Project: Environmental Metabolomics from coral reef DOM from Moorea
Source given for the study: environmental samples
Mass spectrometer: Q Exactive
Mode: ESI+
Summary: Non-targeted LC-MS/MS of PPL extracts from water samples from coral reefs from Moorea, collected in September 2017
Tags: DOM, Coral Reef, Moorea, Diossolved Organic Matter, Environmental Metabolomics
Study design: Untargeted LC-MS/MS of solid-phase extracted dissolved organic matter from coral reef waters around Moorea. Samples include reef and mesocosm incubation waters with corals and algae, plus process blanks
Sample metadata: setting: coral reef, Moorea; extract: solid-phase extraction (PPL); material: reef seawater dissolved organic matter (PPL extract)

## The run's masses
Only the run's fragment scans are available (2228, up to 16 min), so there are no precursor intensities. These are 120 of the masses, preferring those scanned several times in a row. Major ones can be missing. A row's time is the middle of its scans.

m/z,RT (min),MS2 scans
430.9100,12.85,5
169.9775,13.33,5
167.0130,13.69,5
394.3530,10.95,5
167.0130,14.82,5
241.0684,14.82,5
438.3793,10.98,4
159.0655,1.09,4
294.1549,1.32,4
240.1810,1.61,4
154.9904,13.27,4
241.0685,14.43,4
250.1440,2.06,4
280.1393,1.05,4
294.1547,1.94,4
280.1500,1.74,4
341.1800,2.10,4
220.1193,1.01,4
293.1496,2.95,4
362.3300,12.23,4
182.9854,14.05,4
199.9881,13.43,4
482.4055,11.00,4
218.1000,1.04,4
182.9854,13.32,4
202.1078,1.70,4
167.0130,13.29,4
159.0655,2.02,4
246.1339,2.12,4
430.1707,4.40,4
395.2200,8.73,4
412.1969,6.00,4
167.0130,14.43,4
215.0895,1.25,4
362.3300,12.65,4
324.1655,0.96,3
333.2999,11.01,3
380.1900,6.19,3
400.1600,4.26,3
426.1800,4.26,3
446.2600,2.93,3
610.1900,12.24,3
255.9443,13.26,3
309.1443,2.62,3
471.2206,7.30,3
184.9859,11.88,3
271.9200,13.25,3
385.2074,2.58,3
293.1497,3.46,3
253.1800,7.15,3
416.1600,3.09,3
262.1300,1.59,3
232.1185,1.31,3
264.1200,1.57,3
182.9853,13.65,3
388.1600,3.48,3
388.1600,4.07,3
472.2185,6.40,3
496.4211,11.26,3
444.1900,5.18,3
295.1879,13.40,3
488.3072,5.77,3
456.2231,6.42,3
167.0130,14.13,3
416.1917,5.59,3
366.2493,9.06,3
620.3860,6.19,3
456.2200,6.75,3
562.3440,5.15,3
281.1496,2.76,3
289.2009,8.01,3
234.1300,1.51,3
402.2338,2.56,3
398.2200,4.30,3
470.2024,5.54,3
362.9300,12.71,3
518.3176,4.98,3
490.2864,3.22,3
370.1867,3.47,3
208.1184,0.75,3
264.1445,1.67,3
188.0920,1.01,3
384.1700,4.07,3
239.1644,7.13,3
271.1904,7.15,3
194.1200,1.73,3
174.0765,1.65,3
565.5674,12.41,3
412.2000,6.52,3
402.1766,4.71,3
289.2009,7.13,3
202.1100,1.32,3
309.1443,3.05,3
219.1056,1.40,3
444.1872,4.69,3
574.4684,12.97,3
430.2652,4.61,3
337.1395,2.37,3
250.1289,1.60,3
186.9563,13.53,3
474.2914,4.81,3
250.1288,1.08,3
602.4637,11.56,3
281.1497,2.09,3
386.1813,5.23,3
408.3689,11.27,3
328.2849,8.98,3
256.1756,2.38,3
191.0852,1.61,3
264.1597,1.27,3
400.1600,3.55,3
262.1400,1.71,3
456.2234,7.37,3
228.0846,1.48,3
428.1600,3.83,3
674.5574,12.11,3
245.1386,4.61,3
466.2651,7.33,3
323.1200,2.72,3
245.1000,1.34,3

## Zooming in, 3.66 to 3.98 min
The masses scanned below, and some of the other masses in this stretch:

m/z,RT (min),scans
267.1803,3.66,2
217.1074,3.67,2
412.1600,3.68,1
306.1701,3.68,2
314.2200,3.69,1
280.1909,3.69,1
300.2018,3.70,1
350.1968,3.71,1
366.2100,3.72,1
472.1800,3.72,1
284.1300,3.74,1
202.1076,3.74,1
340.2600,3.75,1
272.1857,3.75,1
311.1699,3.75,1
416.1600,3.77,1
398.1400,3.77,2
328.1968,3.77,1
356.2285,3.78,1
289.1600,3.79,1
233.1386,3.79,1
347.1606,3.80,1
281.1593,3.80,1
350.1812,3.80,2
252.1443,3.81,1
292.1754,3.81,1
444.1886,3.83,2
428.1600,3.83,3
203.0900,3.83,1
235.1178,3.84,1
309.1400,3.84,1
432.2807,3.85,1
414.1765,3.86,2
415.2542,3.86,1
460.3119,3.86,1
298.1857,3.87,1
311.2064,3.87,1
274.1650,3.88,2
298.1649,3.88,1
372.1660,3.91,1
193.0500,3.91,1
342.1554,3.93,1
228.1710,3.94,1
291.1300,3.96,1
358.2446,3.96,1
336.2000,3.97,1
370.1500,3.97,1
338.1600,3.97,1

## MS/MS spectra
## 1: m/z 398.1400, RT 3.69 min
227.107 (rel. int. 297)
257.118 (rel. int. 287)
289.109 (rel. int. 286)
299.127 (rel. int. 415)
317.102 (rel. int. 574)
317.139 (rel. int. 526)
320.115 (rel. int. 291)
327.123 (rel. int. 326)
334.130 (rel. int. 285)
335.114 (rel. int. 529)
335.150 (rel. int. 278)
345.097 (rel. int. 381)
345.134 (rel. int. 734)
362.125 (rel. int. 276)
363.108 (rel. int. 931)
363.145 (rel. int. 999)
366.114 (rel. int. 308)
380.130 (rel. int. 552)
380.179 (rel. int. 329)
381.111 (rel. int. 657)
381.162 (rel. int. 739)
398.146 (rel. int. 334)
Losses from the precursor: H2O to 380.130, CH4O to 366.114. No formula scored well. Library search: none.

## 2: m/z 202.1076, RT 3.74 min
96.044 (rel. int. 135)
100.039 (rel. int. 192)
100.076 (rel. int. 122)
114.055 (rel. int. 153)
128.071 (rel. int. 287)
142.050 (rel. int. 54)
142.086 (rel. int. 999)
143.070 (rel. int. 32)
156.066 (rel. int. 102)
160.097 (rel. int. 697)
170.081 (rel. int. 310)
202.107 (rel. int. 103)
The ion is C9H16NO4+. Confidence 1.00.
Fragment ions:
- m/z 96.044 C5H6NO+ (loss of C4H10O3)
- m/z 100.039 C4H6NO2+ (loss of C5H10O2)
- m/z 100.076 C5H10NO+ (loss of C4H6O3)
- m/z 114.055 C5H8NO2+ (loss of C4H8O2)
- m/z 128.071 C6H10NO2+ (loss of C3H6O2)
- m/z 142.050 C6H8NO3+ (loss of C3H8O)
- m/z 142.086 C7H12NO2+ (loss of C2H4O2)
- m/z 156.066 C7H10NO3+ (loss of C2H6O)
- m/z 160.097 C7H14NO3+ (loss of C2H2O)
- m/z 170.081 C8H12NO3+ (loss of CH4O)
- m/z 202.107 C9H16NO4+ precursor

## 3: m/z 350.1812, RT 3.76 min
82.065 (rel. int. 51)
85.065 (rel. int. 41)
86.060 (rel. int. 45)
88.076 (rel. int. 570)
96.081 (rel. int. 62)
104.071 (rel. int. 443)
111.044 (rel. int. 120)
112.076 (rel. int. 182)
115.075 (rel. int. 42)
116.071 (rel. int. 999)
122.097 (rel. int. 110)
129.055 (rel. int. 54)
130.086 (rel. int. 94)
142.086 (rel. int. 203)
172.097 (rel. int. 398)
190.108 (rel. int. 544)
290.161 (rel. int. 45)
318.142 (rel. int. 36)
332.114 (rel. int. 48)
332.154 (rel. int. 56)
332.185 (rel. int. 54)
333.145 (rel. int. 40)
The ion is C15H28NO8+. Confidence 0.95.
Fragment ions:
- m/z 82.065 C5H8N+
- m/z 85.065 C5H9O+
- m/z 86.060 C4H8NO+
- m/z 88.076 C4H10NO+
- m/z 96.081 C6H10N+
- m/z 104.071 C4H10NO2+
- m/z 111.044 C6H7O2+
- m/z 112.076 C6H10NO+
- m/z 115.075 C6H11O2+
- m/z 116.071 C5H10NO2+
- m/z 122.097 C8H12N+
- m/z 129.055 C6H9O3+
- m/z 130.086 C6H12NO2+
- m/z 142.086 C7H12NO2+
- m/z 172.097 C8H14NO3+ (loss of C7H14O5)
- m/z 190.108 C8H16NO4+ (loss of C7H12O4)

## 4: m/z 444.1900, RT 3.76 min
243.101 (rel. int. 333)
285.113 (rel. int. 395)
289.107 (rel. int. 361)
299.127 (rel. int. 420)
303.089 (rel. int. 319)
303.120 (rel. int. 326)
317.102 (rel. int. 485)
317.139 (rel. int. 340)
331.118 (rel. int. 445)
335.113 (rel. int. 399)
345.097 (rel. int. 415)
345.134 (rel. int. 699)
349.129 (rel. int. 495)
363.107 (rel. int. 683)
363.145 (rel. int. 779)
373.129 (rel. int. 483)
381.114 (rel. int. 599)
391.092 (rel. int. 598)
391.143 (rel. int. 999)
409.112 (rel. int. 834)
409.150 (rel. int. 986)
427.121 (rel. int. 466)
No formula scored well. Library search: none.

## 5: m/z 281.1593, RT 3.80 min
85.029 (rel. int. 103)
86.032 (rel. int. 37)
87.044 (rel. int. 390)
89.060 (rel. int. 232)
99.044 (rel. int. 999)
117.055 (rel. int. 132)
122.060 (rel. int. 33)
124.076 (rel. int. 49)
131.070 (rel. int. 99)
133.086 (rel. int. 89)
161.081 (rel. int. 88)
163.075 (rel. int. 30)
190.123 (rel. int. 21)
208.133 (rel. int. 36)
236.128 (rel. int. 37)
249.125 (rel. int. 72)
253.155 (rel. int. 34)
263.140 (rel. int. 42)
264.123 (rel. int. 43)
C12H25O7+; most likely C12H24O7 as [M+H]+. No structure assigned. Confidence 0.96.
Fragment ions:
- m/z 85.029 C4H5O2+
- m/z 87.044 C4H7O2+ (loss of C8H18O5)
- m/z 89.060 C4H9O2+ (loss of C8H16O5)
- m/z 99.044 C5H7O2+
- m/z 117.055 C5H9O3+ (loss of C7H16O4)
- m/z 131.070 C6H11O3+ (loss of C6H14O4)
- m/z 133.086 C6H13O3+ (loss of C6H12O4)
- m/z 161.081 C7H13O4+ (loss of C5H12O3)

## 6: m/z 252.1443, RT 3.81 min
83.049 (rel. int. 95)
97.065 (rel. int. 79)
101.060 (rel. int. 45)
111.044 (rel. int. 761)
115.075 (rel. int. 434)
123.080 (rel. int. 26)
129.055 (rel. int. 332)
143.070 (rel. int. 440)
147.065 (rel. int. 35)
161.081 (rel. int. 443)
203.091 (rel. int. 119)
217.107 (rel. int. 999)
The ion is C10H22NO6+. Confidence 1.00.
Fragment ions:
- m/z 83.049 C5H7O+
- m/z 97.065 C6H9O+
- m/z 101.060 C5H9O2+ (loss of C5H13NO4)
- m/z 111.044 C6H7O2+
- m/z 115.075 C6H11O2+ (loss of C4H11NO4)
- m/z 129.055 C6H9O3+
- m/z 143.070 C7H11O3+
- m/z 161.081 C7H13O4+ (loss of C3H9NO2)
- m/z 203.091 C9H15O5+
- m/z 217.107 C10H17O5+ (loss of H2O + NH3)

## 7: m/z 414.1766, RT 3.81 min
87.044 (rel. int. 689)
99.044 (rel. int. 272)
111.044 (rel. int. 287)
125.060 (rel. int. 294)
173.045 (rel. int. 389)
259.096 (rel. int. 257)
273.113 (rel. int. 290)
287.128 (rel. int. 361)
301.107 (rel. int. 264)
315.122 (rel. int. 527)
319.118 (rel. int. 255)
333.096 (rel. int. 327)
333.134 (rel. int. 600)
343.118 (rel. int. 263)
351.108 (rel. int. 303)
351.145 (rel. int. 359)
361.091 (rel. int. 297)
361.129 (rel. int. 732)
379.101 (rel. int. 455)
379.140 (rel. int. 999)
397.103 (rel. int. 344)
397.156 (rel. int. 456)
The ion is C19H28NO9+. Confidence 1.00.
Fragment ions:
- m/z 87.044 C4H7O2+
- m/z 99.044 C5H7O2+
- m/z 111.044 C6H7O2+
- m/z 125.060 C7H9O2+
- m/z 173.045 C7H9O5+
- m/z 273.113 C16H17O4+
- m/z 287.128 C17H19O4+
- m/z 301.107 C17H17O5+
- m/z 315.122 C18H19O5+
- m/z 319.118 C17H19O6+
- m/z 333.096 C17H17O7+
- m/z 333.134 C18H21O6+
- m/z 343.118 C19H19O6+
- m/z 351.108 C17H19O8+
- m/z 351.145 C18H23O7+ (loss of CH5NO2)
- m/z 361.129 C19H21O7+ (loss of 2 H2O + NH3)
- m/z 379.140 C19H23O8+ (loss of H2O + NH3)

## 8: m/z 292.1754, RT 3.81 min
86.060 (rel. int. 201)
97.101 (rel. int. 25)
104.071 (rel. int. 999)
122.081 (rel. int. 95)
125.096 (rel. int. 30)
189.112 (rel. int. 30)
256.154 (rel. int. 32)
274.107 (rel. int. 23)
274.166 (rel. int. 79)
C13H26NO6+; most likely C13H25NO6 as [M+H]+. No structure assigned. Confidence 0.97.
Fragment ions:
- m/z 86.060 C4H8NO+
- m/z 104.071 C4H10NO2+ (loss of C9H16O4)
- m/z 122.081 C4H12NO3+ (loss of C9H14O3)
- m/z 274.166 C13H24NO5+ (loss of H2O)
Chance of each structure for C13H25NO6 [M+H]+:
- O=C(O)CCCCCCCC(=O)NC(CO)(CO)CO (in silico) 0.20
- other 0.80

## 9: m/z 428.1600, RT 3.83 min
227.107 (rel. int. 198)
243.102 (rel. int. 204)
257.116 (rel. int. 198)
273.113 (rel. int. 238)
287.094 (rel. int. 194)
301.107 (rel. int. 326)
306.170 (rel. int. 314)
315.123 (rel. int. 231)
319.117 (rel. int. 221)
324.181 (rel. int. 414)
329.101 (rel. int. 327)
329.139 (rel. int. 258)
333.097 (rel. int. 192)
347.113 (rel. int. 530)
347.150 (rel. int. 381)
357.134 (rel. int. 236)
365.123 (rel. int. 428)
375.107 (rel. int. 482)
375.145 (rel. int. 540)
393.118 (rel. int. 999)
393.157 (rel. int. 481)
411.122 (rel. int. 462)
Likely metal adduct ion. Confidence 0.74.

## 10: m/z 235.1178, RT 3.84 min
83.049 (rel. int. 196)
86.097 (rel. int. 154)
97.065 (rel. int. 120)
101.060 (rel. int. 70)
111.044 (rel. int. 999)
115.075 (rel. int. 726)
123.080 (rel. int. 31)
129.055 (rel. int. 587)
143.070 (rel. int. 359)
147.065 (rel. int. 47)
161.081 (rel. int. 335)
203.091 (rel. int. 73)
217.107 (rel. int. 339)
Best formula C10H18O6 as [M+H]+; not identified further.
Fragment ions:
- m/z 83.049 C5H7O+ (loss of C5H12O5)
- m/z 97.065 C6H9O+ (loss of C4H10O5)
- m/z 101.060 C5H9O2+ (loss of C5H10O4)
- m/z 111.044 C6H7O2+
- m/z 115.075 C6H11O2+ (loss of C4H8O4)
- m/z 129.055 C6H9O3+ (loss of C4H10O3)
- m/z 143.070 C7H11O3+ (loss of C3H8O3)
- m/z 147.065 C6H11O4+ (loss of C4H8O2)
- m/z 161.081 C7H13O4+ (loss of C3H6O2)
- m/z 203.091 C9H15O5+ (loss of CH4O)
- m/z 217.107 C10H17O5+ (loss of H2O)

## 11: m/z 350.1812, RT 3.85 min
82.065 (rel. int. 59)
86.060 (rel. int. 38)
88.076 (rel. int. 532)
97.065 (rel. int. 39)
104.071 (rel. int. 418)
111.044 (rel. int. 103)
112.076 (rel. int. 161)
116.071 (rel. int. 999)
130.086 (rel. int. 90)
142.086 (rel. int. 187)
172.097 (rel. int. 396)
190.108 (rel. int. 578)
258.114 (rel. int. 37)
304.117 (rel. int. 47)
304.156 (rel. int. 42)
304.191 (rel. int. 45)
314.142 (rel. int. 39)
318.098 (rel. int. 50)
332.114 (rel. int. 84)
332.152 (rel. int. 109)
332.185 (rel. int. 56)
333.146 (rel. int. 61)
The ion is C15H28NO8+. Confidence 0.95.
Fragment ions:
- m/z 82.065 C5H8N+
- m/z 88.076 C4H10NO+
- m/z 104.071 C4H10NO2+
- m/z 111.044 C6H7O2+
- m/z 112.076 C6H10NO+
- m/z 116.071 C5H10NO2+
- m/z 130.086 C6H12NO2+
- m/z 142.086 C7H12NO2+
- m/z 172.097 C8H14NO3+ (loss of C7H14O5)
- m/z 190.108 C8H16NO4+ (loss of C7H12O4)

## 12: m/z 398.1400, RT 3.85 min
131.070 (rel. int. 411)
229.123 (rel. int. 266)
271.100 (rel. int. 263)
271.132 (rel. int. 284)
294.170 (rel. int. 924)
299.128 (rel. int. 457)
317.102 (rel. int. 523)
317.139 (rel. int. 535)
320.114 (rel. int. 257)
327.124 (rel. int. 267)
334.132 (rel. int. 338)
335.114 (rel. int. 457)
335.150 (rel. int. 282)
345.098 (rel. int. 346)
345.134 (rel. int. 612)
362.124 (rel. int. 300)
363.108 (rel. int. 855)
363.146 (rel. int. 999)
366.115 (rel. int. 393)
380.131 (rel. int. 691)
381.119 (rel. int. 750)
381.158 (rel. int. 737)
Losses from the precursor: H2O to 380.131. By mass alone: 131.070 C6H11O3+. No formula scored well. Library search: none.

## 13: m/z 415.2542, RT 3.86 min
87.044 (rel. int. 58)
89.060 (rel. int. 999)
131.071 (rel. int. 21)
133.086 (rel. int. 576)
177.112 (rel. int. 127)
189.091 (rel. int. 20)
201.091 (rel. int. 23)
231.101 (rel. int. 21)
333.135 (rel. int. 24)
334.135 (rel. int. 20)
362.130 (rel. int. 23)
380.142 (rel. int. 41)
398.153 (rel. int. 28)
Likely Nonaethylene glycol, OCCOCCOCCOCCOCCOCCOCCOCCOCCO (C18H38O10, [M+H]+). Confidence 0.89.
Fragment ions:
- m/z 87.044 C4H7O2+
- m/z 89.060 C4H9O2+ from *CCOCCO
- m/z 133.086 C6H13O3+ from *CCOCCOCCO
- m/z 177.112 C8H17O4+ from *CCOCCOCCOCCO
Chance of each structure for C18H38O10 [M+H]+:
- Nonaethylene glycol, OCCOCCOCCOCCOCCOCCOCCOCCOCCO 0.89
- other 0.11

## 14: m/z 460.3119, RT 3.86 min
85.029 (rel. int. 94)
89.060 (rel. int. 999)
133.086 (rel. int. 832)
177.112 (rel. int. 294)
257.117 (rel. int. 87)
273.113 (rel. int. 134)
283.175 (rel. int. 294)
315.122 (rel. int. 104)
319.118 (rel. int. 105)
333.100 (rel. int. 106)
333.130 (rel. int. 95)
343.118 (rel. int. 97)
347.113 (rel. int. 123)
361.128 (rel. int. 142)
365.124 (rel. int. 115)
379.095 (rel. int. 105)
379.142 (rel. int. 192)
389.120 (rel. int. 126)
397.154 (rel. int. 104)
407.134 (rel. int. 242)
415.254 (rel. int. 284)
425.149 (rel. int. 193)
Ion formula probably C20H46NO10+. Confidence 0.57.
Fragment ions:
- m/z 85.029 C4H5O2+
- m/z 89.060 C4H9O2+
- m/z 133.086 C6H13O3+
- m/z 177.112 C8H17O4+
- m/z 283.175 C12H27O7+ (loss of C8H19NO3)
- m/z 415.254 C18H39O10+ (loss of C2H7N)

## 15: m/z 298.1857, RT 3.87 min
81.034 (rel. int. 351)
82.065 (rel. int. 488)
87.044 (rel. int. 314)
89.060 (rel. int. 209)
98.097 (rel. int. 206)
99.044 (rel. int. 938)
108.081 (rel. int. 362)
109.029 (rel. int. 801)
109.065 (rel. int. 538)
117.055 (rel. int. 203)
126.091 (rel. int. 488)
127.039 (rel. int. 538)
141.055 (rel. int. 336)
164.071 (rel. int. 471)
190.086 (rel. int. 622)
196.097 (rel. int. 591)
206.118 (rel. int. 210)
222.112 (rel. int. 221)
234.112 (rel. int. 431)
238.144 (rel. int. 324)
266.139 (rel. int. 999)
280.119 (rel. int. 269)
Comes out with scan 5, and the two masses fit one molecule, C12H24O7, as [M+H]+ there and [M+NH4]+ here. That would make the ion C12H28NO7+.
Fragment ions:
- m/z 81.034 C5H5O+
- m/z 87.044 C4H7O2+
- m/z 89.060 C4H9O2+
- m/z 99.044 C5H7O2+
- m/z 109.029 C6H5O2+
- m/z 109.065 C7H9O+
- m/z 117.055 C5H9O3+
- m/z 127.039 C6H7O3+
- m/z 141.055 C7H9O3+
- m/z 196.097 C10H14NO3+

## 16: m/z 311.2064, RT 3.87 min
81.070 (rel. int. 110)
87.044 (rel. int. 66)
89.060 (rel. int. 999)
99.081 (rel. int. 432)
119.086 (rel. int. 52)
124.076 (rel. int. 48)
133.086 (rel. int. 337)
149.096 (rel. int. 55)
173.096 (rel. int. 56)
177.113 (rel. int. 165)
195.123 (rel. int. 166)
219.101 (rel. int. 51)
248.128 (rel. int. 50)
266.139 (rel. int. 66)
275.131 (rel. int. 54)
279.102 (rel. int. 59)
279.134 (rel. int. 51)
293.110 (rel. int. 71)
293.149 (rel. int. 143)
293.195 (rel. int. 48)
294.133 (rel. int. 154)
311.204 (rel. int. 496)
C14H31O7+; most likely C14H30O7 as [M+H]+. No structure assigned. Confidence 0.90.
Fragment ions:
- m/z 81.070 C6H9+
- m/z 87.044 C4H7O2+
- m/z 89.060 C4H9O2+
- m/z 99.081 C6H11O+
- m/z 119.086 C9H11+
- m/z 133.086 C6H13O3+ (loss of C8H18O4)
- m/z 149.096 C10H13O+
- m/z 177.113 C8H17O4+ (loss of C6H14O3)
- m/z 195.123 C8H19O5+ (loss of C6H12O2)
- m/z 293.195 C14H29O6+ (loss of H2O)
- m/z 311.204 C14H31O7+ precursor
Chance of each structure for C14H30O7 [M+H]+:
- CCC(CO)(CO)COCCOCCOCCOCCO 0.18
- other 0.82

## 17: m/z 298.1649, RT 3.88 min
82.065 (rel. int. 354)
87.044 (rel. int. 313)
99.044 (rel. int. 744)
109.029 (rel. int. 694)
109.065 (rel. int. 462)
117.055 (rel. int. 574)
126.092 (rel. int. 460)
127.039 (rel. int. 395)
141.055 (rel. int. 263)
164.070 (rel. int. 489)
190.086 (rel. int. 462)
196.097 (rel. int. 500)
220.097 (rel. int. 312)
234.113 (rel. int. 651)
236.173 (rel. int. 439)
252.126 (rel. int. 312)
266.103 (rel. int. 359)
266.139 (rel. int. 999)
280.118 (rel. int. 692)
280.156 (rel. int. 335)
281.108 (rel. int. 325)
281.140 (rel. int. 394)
Losses from the precursor: CH4O to 266.139. Tentative formulas, best first: C15H24NO5+, score 0.84. If C15H24NO5+: fragments: 280.156 C15H22NO4+, 266.139 C14H20NO4+, 234.113 C13H16NO3+, 220.097 C12H14NO3+, 196.097 C10H14NO3+, 164.070 C9H10NO2+, 141.055 C7H9O3+, 127.039 C6H7O3+, 126.092 C7H12NO+, 117.055 C5H9O3+, 109.065 C7H9O+, 109.029 C6H5O2+, 99.044 C5H7O2+, 87.044 C4H7O2+, 82.065 C5H8N+. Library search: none.

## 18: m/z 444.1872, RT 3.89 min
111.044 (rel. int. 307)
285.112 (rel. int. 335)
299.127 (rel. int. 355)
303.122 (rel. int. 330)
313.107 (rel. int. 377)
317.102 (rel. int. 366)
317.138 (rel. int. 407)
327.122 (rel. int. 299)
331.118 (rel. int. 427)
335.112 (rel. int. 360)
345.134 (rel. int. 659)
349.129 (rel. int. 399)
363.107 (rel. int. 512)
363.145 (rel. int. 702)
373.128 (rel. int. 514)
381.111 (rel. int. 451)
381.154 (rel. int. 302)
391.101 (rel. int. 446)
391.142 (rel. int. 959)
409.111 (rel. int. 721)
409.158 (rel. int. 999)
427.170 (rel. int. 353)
C20H30NO10+; most likely C20H26O10 as [M+NH4]+. No structure assigned. Confidence 0.92.
Fragment ions:
- m/z 111.044 C6H7O2+
- m/z 285.112 C17H17O4+
- m/z 299.127 C18H19O4+
- m/z 303.122 C17H19O5+
- m/z 313.107 C18H17O5+
- m/z 317.102 C17H17O6+
- m/z 317.138 C18H21O5+
- m/z 327.122 C19H19O5+
- m/z 331.118 C18H19O6+
- m/z 335.112 C17H19O7+
- m/z 345.134 C19H21O6+
- m/z 349.129 C18H21O7+
- m/z 363.107 C18H19O8+
- m/z 363.145 C19H23O7+
- m/z 373.128 C20H21O7+
- m/z 381.154 C19H25O8+ (loss of CH5NO2)

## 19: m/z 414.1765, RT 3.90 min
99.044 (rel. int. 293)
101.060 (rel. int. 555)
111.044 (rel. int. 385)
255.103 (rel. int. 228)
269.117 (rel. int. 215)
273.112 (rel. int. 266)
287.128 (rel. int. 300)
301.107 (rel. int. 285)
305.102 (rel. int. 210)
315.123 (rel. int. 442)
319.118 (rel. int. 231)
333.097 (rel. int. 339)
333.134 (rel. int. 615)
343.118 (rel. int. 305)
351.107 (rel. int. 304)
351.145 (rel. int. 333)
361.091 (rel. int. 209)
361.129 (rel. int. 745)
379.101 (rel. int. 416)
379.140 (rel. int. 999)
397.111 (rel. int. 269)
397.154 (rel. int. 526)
C19H28NO9+; most likely C19H24O9 as [M+NH4]+. No structure assigned. Confidence 0.98.
Fragment ions:
- m/z 99.044 C5H7O2+
- m/z 101.060 C5H9O2+
- m/z 111.044 C6H7O2+
- m/z 269.117 C17H17O3+
- m/z 273.112 C16H17O4+
- m/z 287.128 C17H19O4+
- m/z 301.107 C17H17O5+
- m/z 305.102 C16H17O6+
- m/z 315.123 C18H19O5+
- m/z 319.118 C17H19O6+
- m/z 333.097 C17H17O7+
- m/z 333.134 C18H21O6+
- m/z 343.118 C19H19O6+
- m/z 351.107 C17H19O8+
- m/z 351.145 C18H23O7+ (loss of CH5NO2)
- m/z 361.129 C19H21O7+ (loss of 2 H2O + NH3)
- m/z 379.140 C19H23O8+ (loss of H2O + NH3)

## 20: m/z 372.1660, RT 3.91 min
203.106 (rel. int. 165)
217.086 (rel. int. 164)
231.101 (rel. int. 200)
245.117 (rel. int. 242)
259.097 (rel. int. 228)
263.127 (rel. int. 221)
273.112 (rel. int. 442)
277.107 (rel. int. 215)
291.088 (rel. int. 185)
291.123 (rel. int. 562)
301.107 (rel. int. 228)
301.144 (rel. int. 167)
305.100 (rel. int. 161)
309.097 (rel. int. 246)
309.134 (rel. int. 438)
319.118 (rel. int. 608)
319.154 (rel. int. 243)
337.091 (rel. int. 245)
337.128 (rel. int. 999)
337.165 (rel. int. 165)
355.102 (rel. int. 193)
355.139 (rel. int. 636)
C17H26NO8+; most likely C17H22O8 as [M+NH4]+. No structure assigned. Confidence 0.94.
Fragment ions:
- m/z 203.106 C13H15O2+ (loss of C4H11NO6)
- m/z 231.101 C14H15O3+
- m/z 245.117 C15H17O3+
- m/z 259.097 C15H15O4+
- m/z 263.127 C15H19O4+ (loss of C2H7NO4)
- m/z 273.112 C16H17O4+
- m/z 277.107 C15H17O5+
- m/z 291.088 C15H15O6+
- m/z 291.123 C16H19O5+
- m/z 301.107 C17H17O5+
- m/z 309.097 C15H17O7+
- m/z 309.134 C16H21O6+ (loss of CH5NO2)
- m/z 319.118 C17H19O6+ (loss of 2 H2O + NH3)
- m/z 337.128 C17H21O7+ (loss of H2O + NH3)
- m/z 355.139 C17H23O8+ (loss of NH3)

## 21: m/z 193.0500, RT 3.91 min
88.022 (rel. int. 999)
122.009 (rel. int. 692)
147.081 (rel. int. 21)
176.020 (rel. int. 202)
The ion is C10H9O4+. This scan alone may not settle the call. Much of the strong signal is not assigned to this ion.

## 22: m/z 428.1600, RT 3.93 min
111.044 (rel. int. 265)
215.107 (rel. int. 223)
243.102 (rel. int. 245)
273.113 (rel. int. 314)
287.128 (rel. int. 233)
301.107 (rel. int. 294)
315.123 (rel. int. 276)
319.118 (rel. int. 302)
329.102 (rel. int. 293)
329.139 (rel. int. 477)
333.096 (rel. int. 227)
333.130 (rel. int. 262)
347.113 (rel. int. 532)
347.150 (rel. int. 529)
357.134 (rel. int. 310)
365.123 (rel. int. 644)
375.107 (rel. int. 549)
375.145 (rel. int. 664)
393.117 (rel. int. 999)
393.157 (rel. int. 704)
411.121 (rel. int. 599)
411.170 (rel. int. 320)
Likely metal adduct ion. Confidence 0.74.

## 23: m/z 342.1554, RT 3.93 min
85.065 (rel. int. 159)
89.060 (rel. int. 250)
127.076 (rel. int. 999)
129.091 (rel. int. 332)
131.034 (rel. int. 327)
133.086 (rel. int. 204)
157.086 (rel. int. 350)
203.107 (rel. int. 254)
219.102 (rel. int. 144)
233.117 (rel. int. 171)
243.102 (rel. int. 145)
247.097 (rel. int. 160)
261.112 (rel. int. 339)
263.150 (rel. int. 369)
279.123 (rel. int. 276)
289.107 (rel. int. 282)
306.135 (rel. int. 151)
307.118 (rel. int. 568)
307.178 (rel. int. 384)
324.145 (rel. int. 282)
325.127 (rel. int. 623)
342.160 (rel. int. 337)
Ion formula probably C16H24NO7+. This scan alone may not settle the call. Confidence 0.84.
Fragment ions:
- m/z 85.065 C5H9O+
- m/z 89.060 C4H9O2+
- m/z 127.076 C7H11O2+
- m/z 129.091 C7H13O2+
- m/z 131.034 C5H7O4+
- m/z 133.086 C6H13O3+
- m/z 157.086 C8H13O3+ (loss of C8H11NO4)
- m/z 203.107 C13H15O2+ (loss of C3H9NO5)
- m/z 219.102 C13H15O3+ (loss of C3H9NO4)
- m/z 233.117 C14H17O3+ (loss of C2H7NO4)
- m/z 243.102 C15H15O3+
- m/z 247.097 C14H15O4+
- m/z 261.112 C15H17O4+
- m/z 279.123 C15H19O5+ (loss of CH5NO2)
- m/z 289.107 C16H17O5+ (loss of 2 H2O + NH3)
- m/z 306.135 C16H20NO5+ (loss of 2 H2O)
- m/z 307.118 C16H19O6+ (loss of H2O + NH3)
- m/z 324.145 C16H22NO6+ (loss of H2O)

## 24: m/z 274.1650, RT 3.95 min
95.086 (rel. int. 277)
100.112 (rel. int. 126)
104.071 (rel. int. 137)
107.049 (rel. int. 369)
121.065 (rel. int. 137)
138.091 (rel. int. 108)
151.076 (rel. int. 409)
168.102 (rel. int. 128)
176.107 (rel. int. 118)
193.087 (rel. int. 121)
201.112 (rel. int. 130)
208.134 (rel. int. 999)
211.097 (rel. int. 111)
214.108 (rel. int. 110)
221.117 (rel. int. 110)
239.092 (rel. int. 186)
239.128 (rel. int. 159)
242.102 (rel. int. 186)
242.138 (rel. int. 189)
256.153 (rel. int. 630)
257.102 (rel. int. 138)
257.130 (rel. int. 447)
Ion formula probably C13H24NO5+. Confidence 0.57.
Fragment ions:
- m/z 95.086 C7H11+ (loss of C6H13NO5)
- m/z 100.112 C6H14N+ (loss of C7H10O5)
- m/z 104.071 C4H10NO2+ (loss of C9H14O3)
- m/z 107.049 C7H7O+
- m/z 121.065 C8H9O+
- m/z 138.091 C8H12NO+ (loss of C5H12O4)
- m/z 168.102 C9H14NO2+ (loss of C4H10O3)
- m/z 176.107 C11H14NO+
- m/z 193.087 C11H13O3+
- m/z 201.112 C10H17O4+ (loss of C3H7NO)
- m/z 208.134 C12H18NO2+
- m/z 211.097 C11H15O4+
- m/z 214.108 C10H16NO4+ (loss of C3H8O)
- m/z 221.117 C13H17O3+ (loss of 2 H2O + NH3)
- m/z 239.128 C13H19O4+ (loss of H2O + NH3)

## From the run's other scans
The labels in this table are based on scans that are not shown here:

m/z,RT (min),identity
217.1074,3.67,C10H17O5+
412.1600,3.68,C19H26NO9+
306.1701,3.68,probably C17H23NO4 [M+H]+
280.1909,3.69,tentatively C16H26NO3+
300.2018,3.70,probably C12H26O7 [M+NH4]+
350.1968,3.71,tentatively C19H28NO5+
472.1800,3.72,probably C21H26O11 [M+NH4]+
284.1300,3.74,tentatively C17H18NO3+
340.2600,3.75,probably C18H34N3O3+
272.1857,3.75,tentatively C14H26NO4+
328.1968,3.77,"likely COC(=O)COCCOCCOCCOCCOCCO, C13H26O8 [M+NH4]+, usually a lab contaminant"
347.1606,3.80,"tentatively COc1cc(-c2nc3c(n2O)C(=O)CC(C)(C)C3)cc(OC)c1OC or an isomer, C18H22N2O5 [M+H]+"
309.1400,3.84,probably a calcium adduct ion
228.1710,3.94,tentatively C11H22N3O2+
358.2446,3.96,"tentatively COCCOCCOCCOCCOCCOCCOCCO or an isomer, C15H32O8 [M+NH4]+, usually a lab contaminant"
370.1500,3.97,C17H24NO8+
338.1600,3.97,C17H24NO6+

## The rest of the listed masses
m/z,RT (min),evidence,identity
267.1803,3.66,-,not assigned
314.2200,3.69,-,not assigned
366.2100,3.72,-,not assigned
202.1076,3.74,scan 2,C9H16NO4+
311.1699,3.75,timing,"probably [M+H]+ of the molecule that gives 328.1968 (likely COC(=O)COCCOCCOCCOCCOCCO), usually a lab contaminant"
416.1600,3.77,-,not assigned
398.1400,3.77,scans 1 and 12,not assigned
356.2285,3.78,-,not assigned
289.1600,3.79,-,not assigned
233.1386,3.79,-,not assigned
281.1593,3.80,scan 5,probably C12H24O7 [M+H]+
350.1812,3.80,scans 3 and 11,C15H28NO8+
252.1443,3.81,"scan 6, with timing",probably [M+NH4]+ of the molecule that gives 235.1178 (C10H18O6)
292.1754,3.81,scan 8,probably C13H25NO6 [M+H]+
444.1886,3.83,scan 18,probably C20H26O10 [M+NH4]+
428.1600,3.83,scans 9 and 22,probably a metal adduct ion
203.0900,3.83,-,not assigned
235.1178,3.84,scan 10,probably C10H18O6 [M+H]+
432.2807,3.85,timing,"probably [M+NH4]+ of the molecule that gives 415.2542 (likely Nonaethylene glycol), usually a lab contaminant"
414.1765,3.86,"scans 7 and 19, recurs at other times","probably C19H24O9 [M+NH4]+ (perhaps background, or a peak's tail)"
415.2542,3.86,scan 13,"likely Nonaethylene glycol, C18H38O10 [M+H]+, usually a lab contaminant"
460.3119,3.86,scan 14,"tentatively C20H46NO10+, in a PEG-type series, so probably a contaminant"
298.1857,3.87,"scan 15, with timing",probably [M+NH4]+ of the molecule that gives 281.1593 (C12H24O7)
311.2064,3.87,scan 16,probably C14H30O7 [M+H]+
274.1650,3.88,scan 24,tentatively C13H24NO5+
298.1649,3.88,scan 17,not assigned
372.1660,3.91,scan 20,probably C17H22O8 [M+NH4]+
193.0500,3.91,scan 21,probably C10H9O4+ (the spectrum may be mixed)
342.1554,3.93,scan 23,tentatively C16H24NO7+
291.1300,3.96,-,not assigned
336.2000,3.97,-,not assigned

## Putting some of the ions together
- At 3.77 min, 2 masses probably come from one molecule, likely COC(=O)COCCOCCOCCOCCOCCO (C13H26O8), usually a lab contaminant: 328.1968 [M+NH4]+ and 311.1699 [M+H]+.
- At 3.80 min, 2 masses probably come from one molecule, C12H24O7: 281.1593 [M+H]+ and 298.1857 [M+NH4]+.
- At 3.84 min, 2 masses probably come from one molecule, C10H18O6: 235.1178 [M+H]+ and 252.1443 [M+NH4]+.
- At 3.86 min, 2 masses probably come from one molecule, likely Nonaethylene glycol (C18H38O10), usually a lab contaminant: 415.2542 [M+H]+ and 432.2807 [M+NH4]+.